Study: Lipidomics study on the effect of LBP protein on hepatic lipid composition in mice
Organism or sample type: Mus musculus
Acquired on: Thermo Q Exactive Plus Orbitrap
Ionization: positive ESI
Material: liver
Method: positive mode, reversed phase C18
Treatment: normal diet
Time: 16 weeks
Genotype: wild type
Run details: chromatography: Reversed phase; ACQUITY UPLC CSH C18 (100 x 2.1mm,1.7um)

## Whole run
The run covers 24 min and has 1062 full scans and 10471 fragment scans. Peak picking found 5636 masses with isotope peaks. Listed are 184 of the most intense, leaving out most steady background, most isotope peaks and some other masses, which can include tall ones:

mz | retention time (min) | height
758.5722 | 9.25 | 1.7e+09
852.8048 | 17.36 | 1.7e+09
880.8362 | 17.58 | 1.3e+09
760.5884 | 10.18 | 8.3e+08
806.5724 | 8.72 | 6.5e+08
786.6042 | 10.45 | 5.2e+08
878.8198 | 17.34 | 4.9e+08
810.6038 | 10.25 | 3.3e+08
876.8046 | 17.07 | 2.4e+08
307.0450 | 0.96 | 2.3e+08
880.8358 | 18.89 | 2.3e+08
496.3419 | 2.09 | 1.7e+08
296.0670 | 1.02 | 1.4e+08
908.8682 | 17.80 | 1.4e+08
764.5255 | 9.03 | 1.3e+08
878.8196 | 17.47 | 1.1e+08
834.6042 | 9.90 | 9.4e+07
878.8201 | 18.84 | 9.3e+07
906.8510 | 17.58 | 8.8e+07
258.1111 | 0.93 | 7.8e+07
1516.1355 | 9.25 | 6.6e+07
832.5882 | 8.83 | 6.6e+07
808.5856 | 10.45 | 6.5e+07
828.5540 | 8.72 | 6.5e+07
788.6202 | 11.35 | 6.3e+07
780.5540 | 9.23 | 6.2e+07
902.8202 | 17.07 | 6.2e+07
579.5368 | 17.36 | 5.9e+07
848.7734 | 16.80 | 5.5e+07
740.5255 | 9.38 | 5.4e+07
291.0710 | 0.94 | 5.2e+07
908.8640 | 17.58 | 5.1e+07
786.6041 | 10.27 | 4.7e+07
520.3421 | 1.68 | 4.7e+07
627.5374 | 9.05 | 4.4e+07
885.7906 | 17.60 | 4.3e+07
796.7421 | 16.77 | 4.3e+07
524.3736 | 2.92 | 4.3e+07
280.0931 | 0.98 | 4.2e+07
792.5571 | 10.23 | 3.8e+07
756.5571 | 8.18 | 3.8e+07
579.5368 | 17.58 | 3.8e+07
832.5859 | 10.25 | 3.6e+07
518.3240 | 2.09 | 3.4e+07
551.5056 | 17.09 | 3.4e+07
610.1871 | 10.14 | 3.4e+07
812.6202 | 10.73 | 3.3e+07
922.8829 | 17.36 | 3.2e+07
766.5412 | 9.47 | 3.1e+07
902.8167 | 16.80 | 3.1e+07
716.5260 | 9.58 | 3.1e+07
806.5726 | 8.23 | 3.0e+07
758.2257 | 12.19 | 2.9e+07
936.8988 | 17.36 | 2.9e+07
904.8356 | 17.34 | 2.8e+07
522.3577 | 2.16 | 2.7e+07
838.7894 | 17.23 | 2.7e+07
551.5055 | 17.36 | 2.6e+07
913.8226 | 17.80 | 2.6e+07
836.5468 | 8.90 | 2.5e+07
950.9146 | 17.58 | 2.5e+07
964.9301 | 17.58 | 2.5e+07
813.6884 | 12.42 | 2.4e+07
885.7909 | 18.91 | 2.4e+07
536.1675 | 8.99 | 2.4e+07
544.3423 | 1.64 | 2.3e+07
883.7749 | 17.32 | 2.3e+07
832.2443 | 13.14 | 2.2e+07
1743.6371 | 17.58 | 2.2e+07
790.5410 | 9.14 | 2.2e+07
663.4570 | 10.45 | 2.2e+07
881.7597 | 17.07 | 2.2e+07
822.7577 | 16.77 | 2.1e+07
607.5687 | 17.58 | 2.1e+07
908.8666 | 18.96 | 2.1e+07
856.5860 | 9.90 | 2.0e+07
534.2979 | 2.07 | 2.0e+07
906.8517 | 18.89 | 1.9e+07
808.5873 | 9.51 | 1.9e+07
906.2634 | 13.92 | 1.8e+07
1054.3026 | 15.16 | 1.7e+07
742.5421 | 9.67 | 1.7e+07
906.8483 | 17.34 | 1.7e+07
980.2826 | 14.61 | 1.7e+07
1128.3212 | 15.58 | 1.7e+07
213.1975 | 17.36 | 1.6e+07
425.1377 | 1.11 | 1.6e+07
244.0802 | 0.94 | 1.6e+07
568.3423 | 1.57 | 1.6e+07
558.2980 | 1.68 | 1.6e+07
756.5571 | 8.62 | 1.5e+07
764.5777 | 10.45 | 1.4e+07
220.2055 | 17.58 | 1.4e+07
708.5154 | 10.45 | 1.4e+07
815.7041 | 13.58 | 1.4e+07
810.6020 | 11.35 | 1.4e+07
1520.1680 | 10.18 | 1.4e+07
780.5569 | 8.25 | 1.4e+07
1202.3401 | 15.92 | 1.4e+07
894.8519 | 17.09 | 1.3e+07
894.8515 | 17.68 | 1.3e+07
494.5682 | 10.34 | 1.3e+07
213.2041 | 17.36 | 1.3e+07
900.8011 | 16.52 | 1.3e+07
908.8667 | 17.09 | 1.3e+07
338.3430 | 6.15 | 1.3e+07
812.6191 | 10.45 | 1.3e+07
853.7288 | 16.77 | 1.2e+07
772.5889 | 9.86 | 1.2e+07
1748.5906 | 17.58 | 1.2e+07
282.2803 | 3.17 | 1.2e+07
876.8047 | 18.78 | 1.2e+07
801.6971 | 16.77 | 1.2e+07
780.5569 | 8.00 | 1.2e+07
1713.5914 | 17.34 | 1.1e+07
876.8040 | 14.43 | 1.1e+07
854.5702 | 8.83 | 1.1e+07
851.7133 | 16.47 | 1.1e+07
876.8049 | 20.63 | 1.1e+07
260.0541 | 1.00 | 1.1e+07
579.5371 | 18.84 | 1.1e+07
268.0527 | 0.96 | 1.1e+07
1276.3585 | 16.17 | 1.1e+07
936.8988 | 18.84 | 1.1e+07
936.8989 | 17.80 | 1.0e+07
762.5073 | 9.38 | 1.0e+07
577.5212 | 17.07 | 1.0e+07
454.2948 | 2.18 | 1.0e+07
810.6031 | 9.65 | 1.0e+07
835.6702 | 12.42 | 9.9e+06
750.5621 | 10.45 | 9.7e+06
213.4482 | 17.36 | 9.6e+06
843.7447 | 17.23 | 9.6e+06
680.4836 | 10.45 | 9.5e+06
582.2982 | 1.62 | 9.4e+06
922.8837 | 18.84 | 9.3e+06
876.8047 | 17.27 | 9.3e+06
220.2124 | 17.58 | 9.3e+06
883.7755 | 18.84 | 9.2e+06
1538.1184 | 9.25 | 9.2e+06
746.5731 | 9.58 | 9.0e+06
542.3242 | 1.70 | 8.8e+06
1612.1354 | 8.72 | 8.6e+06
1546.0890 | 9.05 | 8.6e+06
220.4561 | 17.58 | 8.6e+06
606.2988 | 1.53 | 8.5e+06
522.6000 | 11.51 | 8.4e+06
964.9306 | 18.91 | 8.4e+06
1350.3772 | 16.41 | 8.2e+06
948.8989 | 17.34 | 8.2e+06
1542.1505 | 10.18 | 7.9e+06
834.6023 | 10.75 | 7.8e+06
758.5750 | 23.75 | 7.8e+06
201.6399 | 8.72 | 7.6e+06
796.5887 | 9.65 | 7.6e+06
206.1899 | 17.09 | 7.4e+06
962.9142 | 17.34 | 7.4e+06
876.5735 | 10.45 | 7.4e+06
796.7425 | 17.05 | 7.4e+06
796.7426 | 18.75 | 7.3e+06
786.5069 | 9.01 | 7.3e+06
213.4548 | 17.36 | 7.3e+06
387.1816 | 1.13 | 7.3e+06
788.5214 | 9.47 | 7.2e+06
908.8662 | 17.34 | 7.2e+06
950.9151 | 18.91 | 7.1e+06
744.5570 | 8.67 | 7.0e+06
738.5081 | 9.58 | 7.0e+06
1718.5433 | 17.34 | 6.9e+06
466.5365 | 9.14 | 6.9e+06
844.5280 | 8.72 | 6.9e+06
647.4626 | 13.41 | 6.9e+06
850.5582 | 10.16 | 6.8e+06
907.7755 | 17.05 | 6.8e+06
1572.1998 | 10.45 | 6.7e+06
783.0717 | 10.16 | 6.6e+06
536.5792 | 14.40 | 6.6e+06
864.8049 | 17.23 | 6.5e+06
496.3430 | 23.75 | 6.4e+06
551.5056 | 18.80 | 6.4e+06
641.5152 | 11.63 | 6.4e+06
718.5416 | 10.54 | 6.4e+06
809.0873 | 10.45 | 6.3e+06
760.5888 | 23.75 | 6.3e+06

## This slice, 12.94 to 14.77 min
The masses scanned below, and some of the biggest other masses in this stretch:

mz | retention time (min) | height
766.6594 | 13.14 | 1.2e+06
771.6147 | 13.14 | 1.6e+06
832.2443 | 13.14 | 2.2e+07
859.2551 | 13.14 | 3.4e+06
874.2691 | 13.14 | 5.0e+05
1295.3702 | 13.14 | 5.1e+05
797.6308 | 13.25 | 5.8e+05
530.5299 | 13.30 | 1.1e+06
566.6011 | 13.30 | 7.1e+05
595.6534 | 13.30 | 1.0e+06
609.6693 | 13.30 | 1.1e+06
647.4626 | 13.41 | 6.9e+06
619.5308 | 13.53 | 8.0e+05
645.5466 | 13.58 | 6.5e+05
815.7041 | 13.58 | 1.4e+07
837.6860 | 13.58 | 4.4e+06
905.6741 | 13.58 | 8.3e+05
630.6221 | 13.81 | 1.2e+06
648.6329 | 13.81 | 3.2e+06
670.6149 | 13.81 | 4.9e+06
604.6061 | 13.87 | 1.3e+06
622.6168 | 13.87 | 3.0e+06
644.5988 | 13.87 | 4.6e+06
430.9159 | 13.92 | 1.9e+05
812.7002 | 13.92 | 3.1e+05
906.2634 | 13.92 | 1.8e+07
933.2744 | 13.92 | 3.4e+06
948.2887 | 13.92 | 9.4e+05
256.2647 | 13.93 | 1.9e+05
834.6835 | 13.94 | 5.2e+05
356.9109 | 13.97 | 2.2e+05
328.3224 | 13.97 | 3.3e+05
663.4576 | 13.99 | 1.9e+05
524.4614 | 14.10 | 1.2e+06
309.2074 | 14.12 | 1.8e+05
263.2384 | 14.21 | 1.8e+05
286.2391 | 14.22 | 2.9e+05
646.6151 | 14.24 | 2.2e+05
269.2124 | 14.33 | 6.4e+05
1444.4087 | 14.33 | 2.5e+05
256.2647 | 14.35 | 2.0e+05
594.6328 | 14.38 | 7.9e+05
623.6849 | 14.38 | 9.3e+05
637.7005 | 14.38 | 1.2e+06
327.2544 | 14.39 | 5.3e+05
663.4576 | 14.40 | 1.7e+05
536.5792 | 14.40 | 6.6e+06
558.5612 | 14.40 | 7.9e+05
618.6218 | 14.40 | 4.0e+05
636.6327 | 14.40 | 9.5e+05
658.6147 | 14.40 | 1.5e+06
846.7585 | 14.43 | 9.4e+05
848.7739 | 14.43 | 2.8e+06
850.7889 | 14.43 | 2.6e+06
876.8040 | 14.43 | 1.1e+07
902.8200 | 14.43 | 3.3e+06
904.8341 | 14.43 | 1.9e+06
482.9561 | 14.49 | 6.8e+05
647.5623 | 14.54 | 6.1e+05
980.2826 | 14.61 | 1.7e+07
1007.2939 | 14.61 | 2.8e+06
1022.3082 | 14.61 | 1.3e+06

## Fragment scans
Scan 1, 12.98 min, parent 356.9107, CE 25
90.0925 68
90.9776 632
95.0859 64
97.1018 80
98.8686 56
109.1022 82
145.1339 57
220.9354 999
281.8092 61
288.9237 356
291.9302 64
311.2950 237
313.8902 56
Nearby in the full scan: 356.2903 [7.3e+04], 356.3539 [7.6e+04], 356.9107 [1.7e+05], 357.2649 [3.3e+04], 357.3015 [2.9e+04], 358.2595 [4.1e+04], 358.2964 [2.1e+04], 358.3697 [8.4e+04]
Low-mass fragments fit 109.1022 C8H13+, 97.1018 C7H13+, 95.0859 C7H11+, 90.0925 C4H12NO+. Formula: undetermined. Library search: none.

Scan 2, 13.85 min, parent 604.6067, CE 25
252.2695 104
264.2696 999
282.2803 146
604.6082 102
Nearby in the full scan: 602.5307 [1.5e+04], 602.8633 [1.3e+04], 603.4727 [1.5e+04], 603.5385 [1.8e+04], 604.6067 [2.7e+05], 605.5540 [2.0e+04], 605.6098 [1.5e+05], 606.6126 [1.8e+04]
Level 3: Cer 18:1;O2/22:0 | C40H79NO3 | [M+H-H2O]+.

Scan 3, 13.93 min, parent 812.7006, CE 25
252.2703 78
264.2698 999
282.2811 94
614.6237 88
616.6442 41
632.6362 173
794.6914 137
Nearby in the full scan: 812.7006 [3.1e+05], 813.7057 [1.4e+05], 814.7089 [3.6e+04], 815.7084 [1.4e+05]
Level 3: HexCer 18:1;O2/24:0 | C48H93NO8 | [M+H]+.
Peak formulas, by exact mass:
  794.6914 C48H92NO7+
  616.6442 C42H82NO+
  282.2811 C18H36NO+
  252.2703 C17H34N+

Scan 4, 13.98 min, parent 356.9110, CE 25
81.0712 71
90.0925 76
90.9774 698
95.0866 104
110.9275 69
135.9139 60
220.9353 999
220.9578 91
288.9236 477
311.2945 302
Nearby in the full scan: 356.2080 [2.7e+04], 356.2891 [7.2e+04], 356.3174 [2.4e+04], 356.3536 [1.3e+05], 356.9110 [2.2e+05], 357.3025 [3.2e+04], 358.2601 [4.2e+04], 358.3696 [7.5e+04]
Low-mass fragments fit 95.0866 C7H11+, 90.0925 C4H12NO+. Formula: undetermined. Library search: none.

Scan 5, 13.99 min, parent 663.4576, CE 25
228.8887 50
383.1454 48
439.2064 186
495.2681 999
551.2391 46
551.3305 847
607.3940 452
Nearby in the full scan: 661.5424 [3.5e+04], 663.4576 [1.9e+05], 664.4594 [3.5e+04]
[M+H]+ of C42H63O4P; best candidate, uncertain: Tris(2,4-di-tert-butylphenyl)phosphate, CC(C)(C)c1ccc(OP(=O)(Oc2ccc(C(C)(C)C)cc2C(C)(C)C)Oc2ccc(C(C)(C)C)cc2C(C)(C)C)c(C(C)(C)C)c1.

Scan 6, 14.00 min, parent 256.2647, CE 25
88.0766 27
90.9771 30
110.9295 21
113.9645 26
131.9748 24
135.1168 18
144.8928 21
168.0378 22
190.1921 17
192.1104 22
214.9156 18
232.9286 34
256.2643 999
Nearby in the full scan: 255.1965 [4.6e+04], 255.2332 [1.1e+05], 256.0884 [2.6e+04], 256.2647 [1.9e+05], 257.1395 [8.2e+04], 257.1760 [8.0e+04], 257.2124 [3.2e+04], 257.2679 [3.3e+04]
Composition C16H34NO+; not identified further. This scan alone may not settle the call.

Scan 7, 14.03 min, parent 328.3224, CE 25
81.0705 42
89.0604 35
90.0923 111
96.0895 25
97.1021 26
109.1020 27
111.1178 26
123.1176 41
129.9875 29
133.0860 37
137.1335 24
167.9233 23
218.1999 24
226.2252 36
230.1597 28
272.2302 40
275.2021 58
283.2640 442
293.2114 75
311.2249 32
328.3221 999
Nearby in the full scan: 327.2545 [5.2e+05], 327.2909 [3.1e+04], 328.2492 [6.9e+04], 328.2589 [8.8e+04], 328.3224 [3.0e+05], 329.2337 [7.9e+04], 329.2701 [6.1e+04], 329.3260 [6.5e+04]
Ion formula probably C20H42NO2+. The call may need more than this one scan.

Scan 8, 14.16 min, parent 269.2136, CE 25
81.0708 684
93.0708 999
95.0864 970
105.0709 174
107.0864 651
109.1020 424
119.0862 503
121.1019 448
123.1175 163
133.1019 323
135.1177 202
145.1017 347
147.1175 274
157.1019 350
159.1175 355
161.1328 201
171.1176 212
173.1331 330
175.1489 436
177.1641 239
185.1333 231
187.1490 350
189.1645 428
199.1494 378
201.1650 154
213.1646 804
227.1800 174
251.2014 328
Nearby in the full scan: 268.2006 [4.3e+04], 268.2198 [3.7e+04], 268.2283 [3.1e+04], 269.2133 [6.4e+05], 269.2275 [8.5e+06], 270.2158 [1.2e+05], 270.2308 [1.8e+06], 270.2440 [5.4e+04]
Ion formula probably C16H29O3+. The spectrum may be mixed.
Peak formulas, by exact mass:
  201.1650 C15H21+
  199.1494 C15H19+
  189.1645 C14H21+
  187.1490 C14H19+
  185.1333 C14H17+
  175.1489 C13H19+
  173.1331 C13H17+
  171.1176 C13H15+
  147.1175 C11H15+
  145.1017 C11H13+
  135.1177 C10H15+
  133.1019 C10H13+
  123.1175 C9H15+
  121.1019 C9H13+
  119.0862 C9H11+
  109.1020 C8H13+
  107.0864 C8H11+
  105.0709 C8H9+
  95.0864 C7H11+
  93.0708 C7H9+
  81.0708 C6H9+

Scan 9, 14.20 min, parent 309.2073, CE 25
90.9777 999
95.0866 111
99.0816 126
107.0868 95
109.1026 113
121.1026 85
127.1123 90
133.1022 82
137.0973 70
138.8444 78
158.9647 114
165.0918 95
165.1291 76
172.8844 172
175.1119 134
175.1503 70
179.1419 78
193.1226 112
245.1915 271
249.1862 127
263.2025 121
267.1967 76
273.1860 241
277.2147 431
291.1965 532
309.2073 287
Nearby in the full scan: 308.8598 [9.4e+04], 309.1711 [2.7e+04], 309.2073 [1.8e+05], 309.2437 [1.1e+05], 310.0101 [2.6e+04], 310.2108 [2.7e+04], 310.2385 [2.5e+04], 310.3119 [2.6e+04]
Composition C18H29O4+; not identified further. The spectrum may be mixed.

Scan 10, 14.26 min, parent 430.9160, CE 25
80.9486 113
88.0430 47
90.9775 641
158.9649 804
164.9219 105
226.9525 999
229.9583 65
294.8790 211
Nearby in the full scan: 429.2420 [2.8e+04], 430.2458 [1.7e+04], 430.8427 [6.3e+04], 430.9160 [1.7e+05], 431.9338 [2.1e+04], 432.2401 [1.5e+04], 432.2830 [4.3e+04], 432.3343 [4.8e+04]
Reads as salt cluster ion.

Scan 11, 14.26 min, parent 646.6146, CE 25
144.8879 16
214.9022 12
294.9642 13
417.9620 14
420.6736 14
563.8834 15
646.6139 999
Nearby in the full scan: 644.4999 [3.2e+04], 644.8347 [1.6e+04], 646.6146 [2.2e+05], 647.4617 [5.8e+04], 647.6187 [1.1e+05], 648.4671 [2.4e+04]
Reads as inorganic or metal-containing ion.

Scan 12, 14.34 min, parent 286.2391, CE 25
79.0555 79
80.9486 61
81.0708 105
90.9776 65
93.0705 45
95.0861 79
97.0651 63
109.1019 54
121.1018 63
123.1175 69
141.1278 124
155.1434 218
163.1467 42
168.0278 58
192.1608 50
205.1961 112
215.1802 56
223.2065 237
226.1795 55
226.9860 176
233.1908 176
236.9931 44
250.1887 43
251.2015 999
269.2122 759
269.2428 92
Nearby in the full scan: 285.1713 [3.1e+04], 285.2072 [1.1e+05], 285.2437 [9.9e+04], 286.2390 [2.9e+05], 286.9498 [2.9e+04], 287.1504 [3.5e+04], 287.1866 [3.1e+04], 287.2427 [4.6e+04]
C16H32NO3+; most likely C16H28O3 as [M+NH4]+. No structure assigned.

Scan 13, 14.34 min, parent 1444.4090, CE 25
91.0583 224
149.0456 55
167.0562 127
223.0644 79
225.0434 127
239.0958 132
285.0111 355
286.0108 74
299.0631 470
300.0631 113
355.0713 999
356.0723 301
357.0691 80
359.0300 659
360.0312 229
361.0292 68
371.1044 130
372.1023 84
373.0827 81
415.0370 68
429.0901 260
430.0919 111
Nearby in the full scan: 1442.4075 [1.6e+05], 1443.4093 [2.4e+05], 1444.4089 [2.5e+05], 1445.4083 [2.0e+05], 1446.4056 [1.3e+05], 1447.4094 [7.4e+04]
Reads as siloxane background ion.

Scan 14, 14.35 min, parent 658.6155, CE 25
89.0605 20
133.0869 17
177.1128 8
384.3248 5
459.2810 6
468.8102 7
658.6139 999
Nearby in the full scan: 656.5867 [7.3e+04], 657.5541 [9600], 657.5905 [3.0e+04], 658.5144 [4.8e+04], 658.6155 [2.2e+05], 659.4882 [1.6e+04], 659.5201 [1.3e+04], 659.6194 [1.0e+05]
Lipid Cer 41:1;O2 (C41H81NO3, [M+Na]+); chains and positions are not fixed. This ion alone may not settle the call.

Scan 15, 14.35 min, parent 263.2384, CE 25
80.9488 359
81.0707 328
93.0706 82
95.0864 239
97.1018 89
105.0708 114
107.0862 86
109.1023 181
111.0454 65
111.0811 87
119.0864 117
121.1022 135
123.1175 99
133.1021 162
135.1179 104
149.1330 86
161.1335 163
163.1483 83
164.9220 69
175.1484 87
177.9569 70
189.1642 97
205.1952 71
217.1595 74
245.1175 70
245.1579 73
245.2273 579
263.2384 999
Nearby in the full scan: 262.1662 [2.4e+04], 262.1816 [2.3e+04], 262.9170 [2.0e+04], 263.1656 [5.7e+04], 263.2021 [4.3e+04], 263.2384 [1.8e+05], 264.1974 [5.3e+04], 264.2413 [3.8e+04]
Composition C18H31O+; not identified further.
Peak formulas, by exact mass:
  263.2384 C18H31O+ precursor
  161.1335 C12H17+
  149.1330 C11H17+
  135.1179 C10H15+
  133.1021 C10H13+
  123.1175 C9H15+
  121.1022 C9H13+
  119.0864 C9H11+
  111.0811 C7H11O+
  109.1023 C8H13+
  107.0862 C8H11+
  105.0708 C8H9+
  97.1018 C7H13+
  95.0864 C7H11+
  93.0706 C7H9+
  81.0707 C6H9+

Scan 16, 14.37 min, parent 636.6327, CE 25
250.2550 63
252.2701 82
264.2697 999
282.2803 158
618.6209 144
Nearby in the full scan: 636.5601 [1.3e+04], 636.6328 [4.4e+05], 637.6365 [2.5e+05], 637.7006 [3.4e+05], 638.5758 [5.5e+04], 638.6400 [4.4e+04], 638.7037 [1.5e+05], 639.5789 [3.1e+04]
Appears at about the same time as scan 14, and together they fit one molecule, C41H81NO3, as [M+Na]+ there and [M+H]+ here. [M+H]+ of Cer 18:1;O2/23:0, C41H81NO3 (rule-based lipid annotation). Double-bond positions are not determined.
Peak formulas, by exact mass:
  252.2701 C17H34N+
  250.2550 C17H32N+

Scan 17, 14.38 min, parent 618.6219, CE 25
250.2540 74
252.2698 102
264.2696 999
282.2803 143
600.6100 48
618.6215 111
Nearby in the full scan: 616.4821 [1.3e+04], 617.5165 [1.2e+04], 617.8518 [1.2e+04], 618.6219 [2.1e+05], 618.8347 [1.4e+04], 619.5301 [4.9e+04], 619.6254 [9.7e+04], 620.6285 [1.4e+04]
[M+H-H2O]+ of Cer 18:1;O2/23:0, C41H81NO3 (rule-based lipid annotation).
Peak formulas, by exact mass:
  618.6215 C41H80NO2+ precursor
  252.2698 C17H34N+

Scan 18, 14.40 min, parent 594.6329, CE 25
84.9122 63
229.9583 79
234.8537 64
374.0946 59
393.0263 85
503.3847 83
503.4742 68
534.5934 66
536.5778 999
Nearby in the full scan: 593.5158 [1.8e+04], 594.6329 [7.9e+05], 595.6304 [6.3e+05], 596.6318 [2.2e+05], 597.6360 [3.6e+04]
Reads as inorganic or metal-containing ion.

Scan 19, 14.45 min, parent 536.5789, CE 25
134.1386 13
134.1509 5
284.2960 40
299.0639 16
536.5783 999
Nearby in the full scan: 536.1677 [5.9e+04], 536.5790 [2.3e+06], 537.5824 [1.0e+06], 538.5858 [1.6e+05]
Reads as siloxane background ion. This scan alone may not settle the call.

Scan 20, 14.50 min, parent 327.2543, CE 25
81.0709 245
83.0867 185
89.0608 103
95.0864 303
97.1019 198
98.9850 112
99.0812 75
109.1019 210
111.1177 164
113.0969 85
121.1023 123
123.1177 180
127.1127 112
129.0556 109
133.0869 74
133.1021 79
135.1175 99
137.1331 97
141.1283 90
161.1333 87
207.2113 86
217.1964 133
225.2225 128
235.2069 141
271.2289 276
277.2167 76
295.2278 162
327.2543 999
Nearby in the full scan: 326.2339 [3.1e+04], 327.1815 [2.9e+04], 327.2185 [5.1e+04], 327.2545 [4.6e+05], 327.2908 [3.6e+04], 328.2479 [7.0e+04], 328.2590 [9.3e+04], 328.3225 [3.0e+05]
Composition C19H35O4+; not identified further. This scan alone may not settle the call.
Peak formulas, by exact mass:
  327.2543 C19H35O4+ precursor
  271.2289 C16H31O3+
  235.2069 C16H27O+
  225.2225 C15H29O+
  217.1964 C16H25+
  161.1333 C12H17+
  141.1283 C9H17O+
  137.1331 C10H17+
  135.1175 C10H15+
  133.1021 C10H13+
  129.0556 C6H9O3+
  127.1127 C8H15O+
  123.1177 C9H15+
  121.1023 C9H13+
  113.0969 C7H13O+
  111.1177 C8H15+
  109.1019 C8H13+
  99.0812 C6H11O+
  97.1019 C7H13+
  95.0864 C7H11+
  83.0867 C6H11+
  81.0709 C6H9+

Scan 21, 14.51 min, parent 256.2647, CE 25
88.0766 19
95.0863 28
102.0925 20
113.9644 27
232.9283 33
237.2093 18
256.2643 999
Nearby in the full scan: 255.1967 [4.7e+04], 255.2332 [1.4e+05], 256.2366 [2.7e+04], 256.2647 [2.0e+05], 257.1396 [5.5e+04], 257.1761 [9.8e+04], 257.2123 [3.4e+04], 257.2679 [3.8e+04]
C16H34NO+; most likely C16H33NO as [M+H]+. No structure assigned.

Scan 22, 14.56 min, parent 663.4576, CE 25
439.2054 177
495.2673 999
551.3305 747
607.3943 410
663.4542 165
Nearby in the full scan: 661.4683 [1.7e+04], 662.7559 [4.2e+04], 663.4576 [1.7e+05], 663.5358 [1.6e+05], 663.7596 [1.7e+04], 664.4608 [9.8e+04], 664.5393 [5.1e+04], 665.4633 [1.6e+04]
[M+H]+ of C42H63O4P; best candidate, uncertain: Tris(2,4-di-tert-butylphenyl)phosphate, CC(C)(C)c1ccc(OP(=O)(Oc2ccc(C(C)(C)C)cc2C(C)(C)C)Oc2ccc(C(C)(C)C)cc2C(C)(C)C)c(C(C)(C)C)c1. The spectrum may be mixed.

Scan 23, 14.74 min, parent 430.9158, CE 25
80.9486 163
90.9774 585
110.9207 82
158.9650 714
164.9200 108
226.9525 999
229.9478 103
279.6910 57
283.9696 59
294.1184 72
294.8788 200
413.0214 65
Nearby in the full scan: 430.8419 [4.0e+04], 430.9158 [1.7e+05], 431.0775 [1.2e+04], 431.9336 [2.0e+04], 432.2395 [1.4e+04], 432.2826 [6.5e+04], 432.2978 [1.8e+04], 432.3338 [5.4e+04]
Reads as salt cluster ion.

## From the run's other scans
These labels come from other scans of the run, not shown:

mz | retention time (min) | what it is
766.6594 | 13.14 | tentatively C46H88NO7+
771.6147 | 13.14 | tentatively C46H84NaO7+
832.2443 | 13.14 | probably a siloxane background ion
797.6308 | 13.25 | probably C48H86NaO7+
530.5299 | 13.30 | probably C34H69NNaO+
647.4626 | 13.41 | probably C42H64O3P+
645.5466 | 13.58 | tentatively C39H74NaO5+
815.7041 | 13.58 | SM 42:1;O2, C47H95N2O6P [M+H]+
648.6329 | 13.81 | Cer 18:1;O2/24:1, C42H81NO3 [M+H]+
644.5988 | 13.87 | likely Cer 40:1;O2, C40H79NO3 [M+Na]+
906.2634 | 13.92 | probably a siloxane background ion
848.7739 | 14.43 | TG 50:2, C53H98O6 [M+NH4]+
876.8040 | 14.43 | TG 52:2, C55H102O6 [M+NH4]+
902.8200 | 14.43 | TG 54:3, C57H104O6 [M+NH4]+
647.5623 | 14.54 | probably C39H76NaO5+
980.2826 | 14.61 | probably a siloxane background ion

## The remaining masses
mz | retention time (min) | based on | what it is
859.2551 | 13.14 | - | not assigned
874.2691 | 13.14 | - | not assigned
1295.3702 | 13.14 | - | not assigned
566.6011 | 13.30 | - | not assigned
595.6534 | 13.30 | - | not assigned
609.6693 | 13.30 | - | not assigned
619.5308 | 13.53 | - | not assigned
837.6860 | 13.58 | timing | probably [M+Na]+ of the molecule that gives 815.7041 (SM 42:1;O2)
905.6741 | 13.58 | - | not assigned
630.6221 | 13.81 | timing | probably [M+H-H2O]+ of the molecule that gives 648.6329 (Cer 18:1;O2/24:1)
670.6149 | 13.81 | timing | probably [M+Na]+ of the molecule that gives 648.6329 (Cer 18:1;O2/24:1)
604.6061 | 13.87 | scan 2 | Cer 18:1;O2/22:0, C40H79NO3 [M+H-H2O]+
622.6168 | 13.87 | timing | probably [M+H]+ of the molecule that gives 644.5988 (likely Cer 40:1;O2)
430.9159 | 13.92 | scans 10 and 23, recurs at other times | probably a salt cluster ion (perhaps background, or a peak's tail)
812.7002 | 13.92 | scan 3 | HexCer 18:1;O2/24:0, C48H93NO8 [M+H]+
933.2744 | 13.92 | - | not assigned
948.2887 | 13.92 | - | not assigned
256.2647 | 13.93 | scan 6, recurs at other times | probably C16H34NO+ (perhaps background, or a peak's tail)
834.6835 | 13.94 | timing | probably [M+Na]+ of the molecule that gives 812.7002 (HexCer 18:1;O2/24:0)
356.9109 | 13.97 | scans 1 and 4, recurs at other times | not assigned (perhaps background, or a peak's tail)
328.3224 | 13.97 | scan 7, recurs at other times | tentatively C20H42NO2+ (perhaps background, or a peak's tail)
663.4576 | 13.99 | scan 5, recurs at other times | tentatively Tris(2,4-di-tert-butylphenyl)phosphate, C42H63O4P [M+H]+, usually a lab contaminant (perhaps background, or a peak's tail)
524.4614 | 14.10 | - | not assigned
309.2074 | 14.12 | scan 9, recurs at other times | probably C18H29O4+ (the spectrum may be mixed) (perhaps background, or a peak's tail)
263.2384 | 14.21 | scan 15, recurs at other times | C18H31O+ (perhaps background, or a peak's tail)
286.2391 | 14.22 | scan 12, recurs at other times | probably C16H28O3 [M+NH4]+ (perhaps background, or a peak's tail)
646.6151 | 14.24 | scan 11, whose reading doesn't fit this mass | not assigned
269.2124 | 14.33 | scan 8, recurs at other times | tentatively C16H29O3+ (the spectrum may be mixed) (perhaps background, or a peak's tail)
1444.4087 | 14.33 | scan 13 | probably a siloxane background ion
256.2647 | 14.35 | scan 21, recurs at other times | probably C16H33NO [M+H]+ (perhaps background, or a peak's tail)
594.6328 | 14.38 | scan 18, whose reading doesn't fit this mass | not assigned
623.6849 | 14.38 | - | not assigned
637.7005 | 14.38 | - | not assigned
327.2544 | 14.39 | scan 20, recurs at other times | probably C19H35O4+ (perhaps background, or a peak's tail)
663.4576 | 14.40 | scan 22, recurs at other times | tentatively Tris(2,4-di-tert-butylphenyl)phosphate, C42H63O4P [M+H]+ (the spectrum may be mixed), usually a lab contaminant (perhaps background, or a peak's tail)
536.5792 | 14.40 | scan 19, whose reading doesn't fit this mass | not assigned
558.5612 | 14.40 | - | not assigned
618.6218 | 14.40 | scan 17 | Cer 18:1;O2/23:0, C41H81NO3 [M+H-H2O]+
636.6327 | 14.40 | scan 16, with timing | probably [M+H]+ of the molecule that gives 658.6147 (likely Cer 41:1;O2)
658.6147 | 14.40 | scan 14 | likely Cer 41:1;O2, C41H81NO3 [M+Na]+
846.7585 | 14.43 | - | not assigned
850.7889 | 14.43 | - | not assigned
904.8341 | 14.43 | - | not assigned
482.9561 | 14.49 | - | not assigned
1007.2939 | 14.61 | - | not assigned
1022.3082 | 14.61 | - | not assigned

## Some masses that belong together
- At 13.58 min, 2 masses probably come from one molecule, SM 42:1;O2 (C47H95N2O6P): 815.7041 [M+H]+ and 837.6860 [M+Na]+.
- At 13.81 min, 3 masses probably come from one molecule, Cer 18:1;O2/24:1 (C42H81NO3): 648.6329 [M+H]+, 670.6149 [M+Na]+ and 630.6221 [M+H-H2O]+.
- At 13.87 min, 2 masses probably come from one molecule, likely Cer 40:1;O2 (C40H79NO3): 644.5988 [M+Na]+ and 622.6168 [M+H]+.
- At 13.92 min, 2 masses probably come from one molecule, HexCer 18:1;O2/24:0 (C48H93NO8): 812.7002 [M+H]+ and 834.6835 [M+Na]+.
- At 14.40 min, 2 masses probably come from one molecule, likely Cer 41:1;O2 (C41H81NO3): 658.6147 [M+Na]+ and 636.6327 [M+H]+.